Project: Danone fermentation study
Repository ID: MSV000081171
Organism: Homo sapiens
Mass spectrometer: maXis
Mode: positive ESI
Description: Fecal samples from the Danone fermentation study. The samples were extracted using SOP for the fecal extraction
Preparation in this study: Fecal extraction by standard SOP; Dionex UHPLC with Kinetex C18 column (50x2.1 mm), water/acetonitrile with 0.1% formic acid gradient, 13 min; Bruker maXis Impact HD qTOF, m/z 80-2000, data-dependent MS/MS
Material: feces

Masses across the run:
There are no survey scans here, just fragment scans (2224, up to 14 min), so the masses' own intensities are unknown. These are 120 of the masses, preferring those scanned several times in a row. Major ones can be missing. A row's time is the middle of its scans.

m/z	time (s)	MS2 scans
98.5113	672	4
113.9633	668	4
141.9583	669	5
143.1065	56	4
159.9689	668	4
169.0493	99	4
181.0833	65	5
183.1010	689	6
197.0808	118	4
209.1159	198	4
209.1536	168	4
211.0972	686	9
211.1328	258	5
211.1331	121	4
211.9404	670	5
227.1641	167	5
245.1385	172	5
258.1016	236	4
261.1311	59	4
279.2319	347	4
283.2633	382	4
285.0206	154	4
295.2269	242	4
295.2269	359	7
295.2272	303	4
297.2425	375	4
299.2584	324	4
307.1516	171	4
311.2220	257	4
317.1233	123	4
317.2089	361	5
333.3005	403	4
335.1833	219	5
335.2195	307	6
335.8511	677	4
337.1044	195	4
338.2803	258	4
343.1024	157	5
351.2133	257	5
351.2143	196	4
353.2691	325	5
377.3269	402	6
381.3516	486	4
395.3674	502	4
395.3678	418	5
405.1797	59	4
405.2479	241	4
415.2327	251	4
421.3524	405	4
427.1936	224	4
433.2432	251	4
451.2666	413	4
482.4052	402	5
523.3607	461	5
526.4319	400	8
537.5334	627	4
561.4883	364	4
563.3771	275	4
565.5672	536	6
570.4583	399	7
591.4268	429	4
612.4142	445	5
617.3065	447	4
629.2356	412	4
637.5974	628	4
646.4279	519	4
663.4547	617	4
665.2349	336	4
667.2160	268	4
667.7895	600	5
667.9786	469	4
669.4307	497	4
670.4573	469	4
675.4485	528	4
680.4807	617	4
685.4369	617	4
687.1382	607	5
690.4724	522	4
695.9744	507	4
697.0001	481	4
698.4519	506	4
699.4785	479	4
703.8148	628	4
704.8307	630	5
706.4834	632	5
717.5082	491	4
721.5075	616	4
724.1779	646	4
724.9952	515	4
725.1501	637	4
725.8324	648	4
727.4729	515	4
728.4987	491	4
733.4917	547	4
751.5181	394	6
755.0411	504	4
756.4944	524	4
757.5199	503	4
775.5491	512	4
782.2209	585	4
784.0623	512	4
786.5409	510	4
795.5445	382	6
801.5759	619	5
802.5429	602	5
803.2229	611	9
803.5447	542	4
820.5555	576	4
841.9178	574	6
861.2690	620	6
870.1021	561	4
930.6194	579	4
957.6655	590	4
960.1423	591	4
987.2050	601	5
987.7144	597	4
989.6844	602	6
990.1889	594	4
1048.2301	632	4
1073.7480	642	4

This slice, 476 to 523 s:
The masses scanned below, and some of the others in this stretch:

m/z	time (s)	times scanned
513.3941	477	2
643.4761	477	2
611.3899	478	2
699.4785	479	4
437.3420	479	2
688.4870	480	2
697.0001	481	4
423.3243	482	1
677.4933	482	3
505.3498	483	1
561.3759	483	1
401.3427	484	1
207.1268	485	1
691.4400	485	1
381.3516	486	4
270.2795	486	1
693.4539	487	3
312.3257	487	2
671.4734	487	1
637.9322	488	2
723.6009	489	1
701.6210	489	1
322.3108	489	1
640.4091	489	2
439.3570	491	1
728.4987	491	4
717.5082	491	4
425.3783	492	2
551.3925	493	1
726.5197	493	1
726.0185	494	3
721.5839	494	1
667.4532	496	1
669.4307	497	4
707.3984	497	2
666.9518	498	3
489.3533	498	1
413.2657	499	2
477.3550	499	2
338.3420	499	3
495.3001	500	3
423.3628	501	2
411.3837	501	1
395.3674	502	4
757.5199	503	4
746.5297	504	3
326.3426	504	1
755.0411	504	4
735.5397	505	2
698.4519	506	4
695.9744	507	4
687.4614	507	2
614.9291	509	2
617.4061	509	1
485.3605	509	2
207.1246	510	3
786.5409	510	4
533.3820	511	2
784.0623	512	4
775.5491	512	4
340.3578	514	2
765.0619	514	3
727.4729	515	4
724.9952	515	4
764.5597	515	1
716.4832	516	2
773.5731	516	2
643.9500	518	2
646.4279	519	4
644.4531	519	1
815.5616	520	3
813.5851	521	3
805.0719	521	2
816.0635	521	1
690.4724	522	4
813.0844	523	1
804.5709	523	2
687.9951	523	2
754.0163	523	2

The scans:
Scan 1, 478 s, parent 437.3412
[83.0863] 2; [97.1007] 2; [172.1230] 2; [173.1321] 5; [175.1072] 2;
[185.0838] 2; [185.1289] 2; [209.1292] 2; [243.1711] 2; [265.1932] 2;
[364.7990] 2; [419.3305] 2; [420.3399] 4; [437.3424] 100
Ion formula probably C30H45O2+.

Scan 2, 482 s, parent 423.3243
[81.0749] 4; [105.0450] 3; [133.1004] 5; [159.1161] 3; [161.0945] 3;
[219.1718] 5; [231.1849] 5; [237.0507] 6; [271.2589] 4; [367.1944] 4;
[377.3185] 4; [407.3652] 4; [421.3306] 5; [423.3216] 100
The ion is C27H44NaO2+. Another ion of the same compound would help confirm this.

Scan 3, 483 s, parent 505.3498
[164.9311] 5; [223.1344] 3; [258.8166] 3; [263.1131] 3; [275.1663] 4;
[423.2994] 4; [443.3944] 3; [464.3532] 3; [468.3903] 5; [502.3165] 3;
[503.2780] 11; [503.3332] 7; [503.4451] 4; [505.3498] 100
Ion formula probably C28H50NaO6+. This scan alone may not settle the call.

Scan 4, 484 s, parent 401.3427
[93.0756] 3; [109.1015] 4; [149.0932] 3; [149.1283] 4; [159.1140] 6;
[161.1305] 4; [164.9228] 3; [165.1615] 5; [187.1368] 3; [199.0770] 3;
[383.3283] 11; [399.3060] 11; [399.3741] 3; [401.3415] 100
Ion formula probably C27H45O2+.

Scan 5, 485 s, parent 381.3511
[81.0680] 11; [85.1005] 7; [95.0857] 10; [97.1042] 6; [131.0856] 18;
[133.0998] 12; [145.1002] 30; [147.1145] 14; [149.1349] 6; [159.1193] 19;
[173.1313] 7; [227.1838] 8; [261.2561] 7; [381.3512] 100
Ion formula probably C28H45+.

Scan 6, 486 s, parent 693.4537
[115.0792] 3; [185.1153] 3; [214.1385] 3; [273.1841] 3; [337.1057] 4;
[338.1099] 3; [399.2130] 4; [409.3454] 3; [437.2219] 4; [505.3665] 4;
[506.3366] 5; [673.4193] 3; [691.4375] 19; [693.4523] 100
The ion is C37H66NaO10+. This scan alone may not settle the call.

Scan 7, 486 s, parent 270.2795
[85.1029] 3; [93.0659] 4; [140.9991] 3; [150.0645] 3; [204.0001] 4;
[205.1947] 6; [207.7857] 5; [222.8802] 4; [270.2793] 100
Ion formula probably C17H36NO+. This scan alone may not settle the call.

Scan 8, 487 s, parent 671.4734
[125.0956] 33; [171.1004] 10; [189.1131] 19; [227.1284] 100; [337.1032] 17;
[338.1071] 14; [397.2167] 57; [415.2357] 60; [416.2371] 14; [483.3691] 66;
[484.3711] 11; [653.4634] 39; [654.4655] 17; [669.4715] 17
The ion is C37H67O10+. This scan alone may not settle the call.

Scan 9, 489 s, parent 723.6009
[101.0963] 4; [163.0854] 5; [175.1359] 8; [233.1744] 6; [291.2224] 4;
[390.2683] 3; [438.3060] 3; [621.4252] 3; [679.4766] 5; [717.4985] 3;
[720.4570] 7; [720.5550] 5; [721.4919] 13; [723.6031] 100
Ion formula probably C44H80N2NaO4+. Another ion of the same compound would help confirm this.

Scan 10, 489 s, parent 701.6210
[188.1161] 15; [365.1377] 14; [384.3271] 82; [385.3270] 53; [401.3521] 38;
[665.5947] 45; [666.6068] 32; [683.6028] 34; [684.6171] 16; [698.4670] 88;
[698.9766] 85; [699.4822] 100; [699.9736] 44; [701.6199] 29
Ion formula probably C44H81N2O4+.

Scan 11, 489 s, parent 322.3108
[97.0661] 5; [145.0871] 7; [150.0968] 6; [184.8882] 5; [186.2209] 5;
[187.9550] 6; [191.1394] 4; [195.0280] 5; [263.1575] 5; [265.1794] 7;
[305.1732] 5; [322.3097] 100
Ion formula probably C21H40NO+. This scan alone may not settle the call.

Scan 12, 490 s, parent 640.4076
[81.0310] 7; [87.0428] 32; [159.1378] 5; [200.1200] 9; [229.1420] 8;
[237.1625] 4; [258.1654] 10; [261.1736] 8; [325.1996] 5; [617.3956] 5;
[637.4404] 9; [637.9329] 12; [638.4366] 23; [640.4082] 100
Small ions: 159.1378 C9H19O2+, 87.0428 C4H7O2+.

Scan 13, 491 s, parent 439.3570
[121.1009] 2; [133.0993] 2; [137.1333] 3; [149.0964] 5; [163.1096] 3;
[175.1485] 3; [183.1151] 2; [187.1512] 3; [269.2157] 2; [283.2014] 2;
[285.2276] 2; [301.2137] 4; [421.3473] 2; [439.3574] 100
Ion formula probably C30H47O2+.

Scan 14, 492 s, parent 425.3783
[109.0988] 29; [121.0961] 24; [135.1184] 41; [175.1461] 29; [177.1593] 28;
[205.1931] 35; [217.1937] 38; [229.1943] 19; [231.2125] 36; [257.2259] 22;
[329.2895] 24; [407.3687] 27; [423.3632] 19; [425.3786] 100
The ion is C30H49O+.

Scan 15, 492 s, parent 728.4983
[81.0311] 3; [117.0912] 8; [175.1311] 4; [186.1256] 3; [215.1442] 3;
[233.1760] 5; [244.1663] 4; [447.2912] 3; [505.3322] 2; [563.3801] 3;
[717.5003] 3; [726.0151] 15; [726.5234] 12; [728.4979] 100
Small ions: 117.0912 C6H13O2+.

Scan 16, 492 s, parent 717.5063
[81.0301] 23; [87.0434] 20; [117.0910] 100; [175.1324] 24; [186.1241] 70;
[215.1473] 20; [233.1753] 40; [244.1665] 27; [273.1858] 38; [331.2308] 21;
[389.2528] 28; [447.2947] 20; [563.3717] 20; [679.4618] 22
Small ions: 117.0910 C6H13O2+, 87.0434 C4H7O2+.

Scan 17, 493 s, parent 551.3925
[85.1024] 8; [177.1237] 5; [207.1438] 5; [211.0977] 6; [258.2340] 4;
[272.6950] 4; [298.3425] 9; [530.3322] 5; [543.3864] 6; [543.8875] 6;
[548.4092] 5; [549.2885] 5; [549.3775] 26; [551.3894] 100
Ion formula probably C30H56NaO7+. This scan alone may not settle the call.

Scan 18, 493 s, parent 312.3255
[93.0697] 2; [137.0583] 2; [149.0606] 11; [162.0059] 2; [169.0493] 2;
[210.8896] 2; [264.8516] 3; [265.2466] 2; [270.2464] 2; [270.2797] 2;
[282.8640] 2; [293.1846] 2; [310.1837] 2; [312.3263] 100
Ion formula probably C20H42NO+. This scan alone may not settle the call.

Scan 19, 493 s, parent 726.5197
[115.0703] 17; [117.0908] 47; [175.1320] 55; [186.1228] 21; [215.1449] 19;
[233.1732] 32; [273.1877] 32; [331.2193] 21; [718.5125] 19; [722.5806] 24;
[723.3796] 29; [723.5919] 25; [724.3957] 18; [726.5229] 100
Small ions: 117.0908 C6H13O2+.

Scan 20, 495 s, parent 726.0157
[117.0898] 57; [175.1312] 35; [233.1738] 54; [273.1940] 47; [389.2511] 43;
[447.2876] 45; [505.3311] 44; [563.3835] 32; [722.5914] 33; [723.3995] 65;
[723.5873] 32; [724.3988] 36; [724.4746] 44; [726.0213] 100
No annotation.

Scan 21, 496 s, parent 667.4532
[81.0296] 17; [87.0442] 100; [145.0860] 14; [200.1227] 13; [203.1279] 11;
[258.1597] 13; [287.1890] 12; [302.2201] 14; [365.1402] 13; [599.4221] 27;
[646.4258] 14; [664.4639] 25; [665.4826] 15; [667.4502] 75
Small ions: 145.0860 C7H13O3+, 87.0442 C4H7O2+.

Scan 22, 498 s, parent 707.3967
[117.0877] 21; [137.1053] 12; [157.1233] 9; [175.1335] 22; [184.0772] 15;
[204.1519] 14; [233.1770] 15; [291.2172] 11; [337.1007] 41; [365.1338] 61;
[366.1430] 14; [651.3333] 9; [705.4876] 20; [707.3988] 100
Mass differences fit C4H8 to 651.3333.

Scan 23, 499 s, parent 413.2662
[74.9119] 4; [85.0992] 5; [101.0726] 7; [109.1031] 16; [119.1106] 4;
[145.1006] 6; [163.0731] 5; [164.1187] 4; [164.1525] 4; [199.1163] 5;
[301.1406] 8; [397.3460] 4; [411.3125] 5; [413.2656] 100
Ion formula probably C24H38NaO4+.

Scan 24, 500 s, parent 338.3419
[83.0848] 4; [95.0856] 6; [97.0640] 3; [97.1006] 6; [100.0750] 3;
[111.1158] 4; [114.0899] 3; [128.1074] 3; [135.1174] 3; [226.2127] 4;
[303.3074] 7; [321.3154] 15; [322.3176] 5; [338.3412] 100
Likely the lipid FA 22:1 amide (C22H43NO, [M+H]+). (p = 0.77).
Annotated peaks: m/z 83.0848 C6H11+; m/z 95.0856 C7H11+; m/z 97.0640 C6H9O+; m/z 97.1006 C7H13+; m/z 100.0750 C5H10NO+; m/z 111.1158 C8H15+; m/z 128.1074 C7H14NO+; m/z 321.3154 C22H41O+ (NH3 lost); m/z 338.3412 C22H44NO+ precursor

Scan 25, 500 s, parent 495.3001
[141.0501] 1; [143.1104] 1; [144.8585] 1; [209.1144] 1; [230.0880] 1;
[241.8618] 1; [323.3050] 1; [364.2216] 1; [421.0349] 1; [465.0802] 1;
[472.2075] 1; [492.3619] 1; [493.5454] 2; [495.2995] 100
The ion is C29H45NaO3P+. Another ion of the same compound would help confirm this.

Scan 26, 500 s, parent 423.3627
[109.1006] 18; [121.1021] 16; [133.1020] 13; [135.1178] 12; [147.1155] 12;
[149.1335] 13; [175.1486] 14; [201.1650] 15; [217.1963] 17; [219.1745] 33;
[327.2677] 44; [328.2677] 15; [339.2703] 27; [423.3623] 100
Likely formula C30H46O ([M+H]+, ion C30H47O+).

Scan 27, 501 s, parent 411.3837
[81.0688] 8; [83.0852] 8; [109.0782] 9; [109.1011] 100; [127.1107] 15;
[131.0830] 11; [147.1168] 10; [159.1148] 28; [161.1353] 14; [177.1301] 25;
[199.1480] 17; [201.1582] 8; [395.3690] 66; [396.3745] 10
Ion formula probably C26H51O3+.

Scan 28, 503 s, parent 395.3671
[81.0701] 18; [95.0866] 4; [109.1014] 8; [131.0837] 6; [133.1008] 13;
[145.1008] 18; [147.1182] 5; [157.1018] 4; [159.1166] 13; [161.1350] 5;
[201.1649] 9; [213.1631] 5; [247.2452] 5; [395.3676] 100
Ion formula probably C29H47+. (p = 0.88).
Annotated peaks: m/z 81.0701 C6H9+; m/z 109.1014 C8H13+; m/z 133.1008 C10H13+; m/z 145.1008 C11H13+; m/z 159.1166 C12H15+; m/z 213.1631 C16H21+; m/z 395.3676 C29H47+ precursor
Chance of each structure: Ikshusterol, CCC(CCC(C)C1CCC2C3C(O)C=C4CC(O)CCC4(C)C3CCC12C)C(C)C as [M+H-2H2O]+, p=0.19; Stigmast-4-ene-3,6-diol, CCC(CCC(C)C1CCC2C3CC(O)C4=CC(O)CCC4(C)C3CCC12C)C(C)C as [M+H-2H2O]+, p=0.04; CCC(CCC(C)C1CCC2C3C=CC4=CC=CCC4(C)C3CCC12C)C(C)C as [M+H]+, p=0.04; other, p=0.73

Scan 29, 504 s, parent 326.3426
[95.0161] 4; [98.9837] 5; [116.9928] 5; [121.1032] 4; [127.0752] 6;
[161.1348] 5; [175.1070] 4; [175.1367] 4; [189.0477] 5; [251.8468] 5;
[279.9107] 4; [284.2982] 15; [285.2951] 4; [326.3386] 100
Ion formula probably C21H44NO+. This scan alone may not settle the call.

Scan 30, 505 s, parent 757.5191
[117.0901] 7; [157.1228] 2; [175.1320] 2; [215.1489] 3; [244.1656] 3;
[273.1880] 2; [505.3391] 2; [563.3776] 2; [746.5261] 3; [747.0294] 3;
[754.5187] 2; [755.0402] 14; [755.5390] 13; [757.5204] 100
Ion formula probably C41H75NO9P+. The selected precursor is its M+1 isotope peak.

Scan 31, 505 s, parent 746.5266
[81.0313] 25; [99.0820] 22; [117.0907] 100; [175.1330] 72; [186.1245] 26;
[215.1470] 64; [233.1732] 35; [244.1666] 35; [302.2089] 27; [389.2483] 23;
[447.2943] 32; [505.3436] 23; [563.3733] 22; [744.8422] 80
Small ions: 117.0907 C6H13O2+.

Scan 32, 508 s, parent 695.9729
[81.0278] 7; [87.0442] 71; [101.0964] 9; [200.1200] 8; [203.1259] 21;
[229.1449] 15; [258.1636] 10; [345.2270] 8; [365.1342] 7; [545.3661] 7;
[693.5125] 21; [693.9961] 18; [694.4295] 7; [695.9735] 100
Small ions: 101.0964 C6H13O+, 87.0442 C4H7O2+.

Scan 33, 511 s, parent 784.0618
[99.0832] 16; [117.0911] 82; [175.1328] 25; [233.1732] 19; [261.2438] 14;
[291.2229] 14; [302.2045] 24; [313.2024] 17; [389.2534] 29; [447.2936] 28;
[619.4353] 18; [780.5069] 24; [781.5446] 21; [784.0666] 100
Small ions: 117.0911 C6H13O2+.

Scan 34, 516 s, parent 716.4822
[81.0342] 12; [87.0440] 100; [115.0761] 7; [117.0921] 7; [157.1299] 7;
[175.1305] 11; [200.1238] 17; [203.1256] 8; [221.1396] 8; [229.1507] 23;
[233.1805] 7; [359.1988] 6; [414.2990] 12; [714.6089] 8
Small ions: 87.0440 C4H7O2+.

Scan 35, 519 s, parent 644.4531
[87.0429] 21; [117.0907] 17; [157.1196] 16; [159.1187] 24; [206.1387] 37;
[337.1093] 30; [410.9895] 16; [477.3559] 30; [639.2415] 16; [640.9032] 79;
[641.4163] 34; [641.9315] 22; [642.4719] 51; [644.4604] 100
Small ions: 117.0907 C6H13O2+, 87.0429 C4H7O2+.

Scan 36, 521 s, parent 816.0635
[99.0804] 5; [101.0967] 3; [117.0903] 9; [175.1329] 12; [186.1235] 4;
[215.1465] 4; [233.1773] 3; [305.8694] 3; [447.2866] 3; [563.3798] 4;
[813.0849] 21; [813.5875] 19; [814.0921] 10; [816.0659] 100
Small ions: 99.0804 C6H11O+.

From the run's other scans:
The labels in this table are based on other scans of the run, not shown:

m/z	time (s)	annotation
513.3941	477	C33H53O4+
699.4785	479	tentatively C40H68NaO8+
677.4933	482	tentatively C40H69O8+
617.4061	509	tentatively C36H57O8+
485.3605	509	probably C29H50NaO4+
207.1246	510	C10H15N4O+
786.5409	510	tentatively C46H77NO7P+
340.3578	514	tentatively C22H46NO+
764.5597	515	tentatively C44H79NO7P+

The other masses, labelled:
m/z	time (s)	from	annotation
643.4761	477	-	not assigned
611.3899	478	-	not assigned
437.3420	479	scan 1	tentatively C30H45O2+
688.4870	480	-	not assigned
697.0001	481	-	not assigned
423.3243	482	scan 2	probably C27H44NaO2+
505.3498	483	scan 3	tentatively C28H50NaO6+
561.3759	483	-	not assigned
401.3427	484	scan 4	tentatively C27H45O2+
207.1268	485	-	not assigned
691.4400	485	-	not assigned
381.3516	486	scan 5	tentatively C28H45+
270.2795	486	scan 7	tentatively C17H36NO+
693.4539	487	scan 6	probably C37H66NaO10+
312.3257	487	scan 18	tentatively C20H42NO+
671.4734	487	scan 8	probably C37H67O10+
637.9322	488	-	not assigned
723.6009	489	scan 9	tentatively C44H80N2NaO4+
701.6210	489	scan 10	tentatively C44H81N2O4+
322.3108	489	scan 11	tentatively C21H40NO+
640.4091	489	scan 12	not assigned
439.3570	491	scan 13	tentatively C30H47O2+
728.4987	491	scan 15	not assigned
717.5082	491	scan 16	not assigned
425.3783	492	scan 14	probably C30H49O+
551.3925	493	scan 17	tentatively C30H56NaO7+
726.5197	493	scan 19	not assigned
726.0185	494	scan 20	not assigned
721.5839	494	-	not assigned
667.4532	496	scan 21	not assigned
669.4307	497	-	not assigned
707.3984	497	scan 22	not assigned
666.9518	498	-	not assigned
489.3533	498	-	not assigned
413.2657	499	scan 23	tentatively C24H38NaO4+
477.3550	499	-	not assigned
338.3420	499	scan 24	likely FA 22:1 amide, C22H43NO [M+H]+, usually a lab contaminant
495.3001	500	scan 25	probably C29H45NaO3P+
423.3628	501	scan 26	probably C30H46O [M+H]+
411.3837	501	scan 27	tentatively C26H51O3+
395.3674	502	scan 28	tentatively C29H47+
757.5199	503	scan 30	perhaps an isotope peak of C41H75NO9P+
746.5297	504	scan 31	not assigned
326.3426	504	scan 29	tentatively C21H44NO+
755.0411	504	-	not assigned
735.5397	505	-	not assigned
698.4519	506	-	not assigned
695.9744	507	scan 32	not assigned
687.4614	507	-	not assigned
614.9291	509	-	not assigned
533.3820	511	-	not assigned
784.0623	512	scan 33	not assigned
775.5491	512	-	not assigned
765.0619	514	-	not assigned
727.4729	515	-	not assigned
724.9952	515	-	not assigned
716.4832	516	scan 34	not assigned
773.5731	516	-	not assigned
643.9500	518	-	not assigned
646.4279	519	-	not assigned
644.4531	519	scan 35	not assigned
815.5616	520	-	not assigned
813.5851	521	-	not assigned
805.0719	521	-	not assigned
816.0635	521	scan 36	not assigned
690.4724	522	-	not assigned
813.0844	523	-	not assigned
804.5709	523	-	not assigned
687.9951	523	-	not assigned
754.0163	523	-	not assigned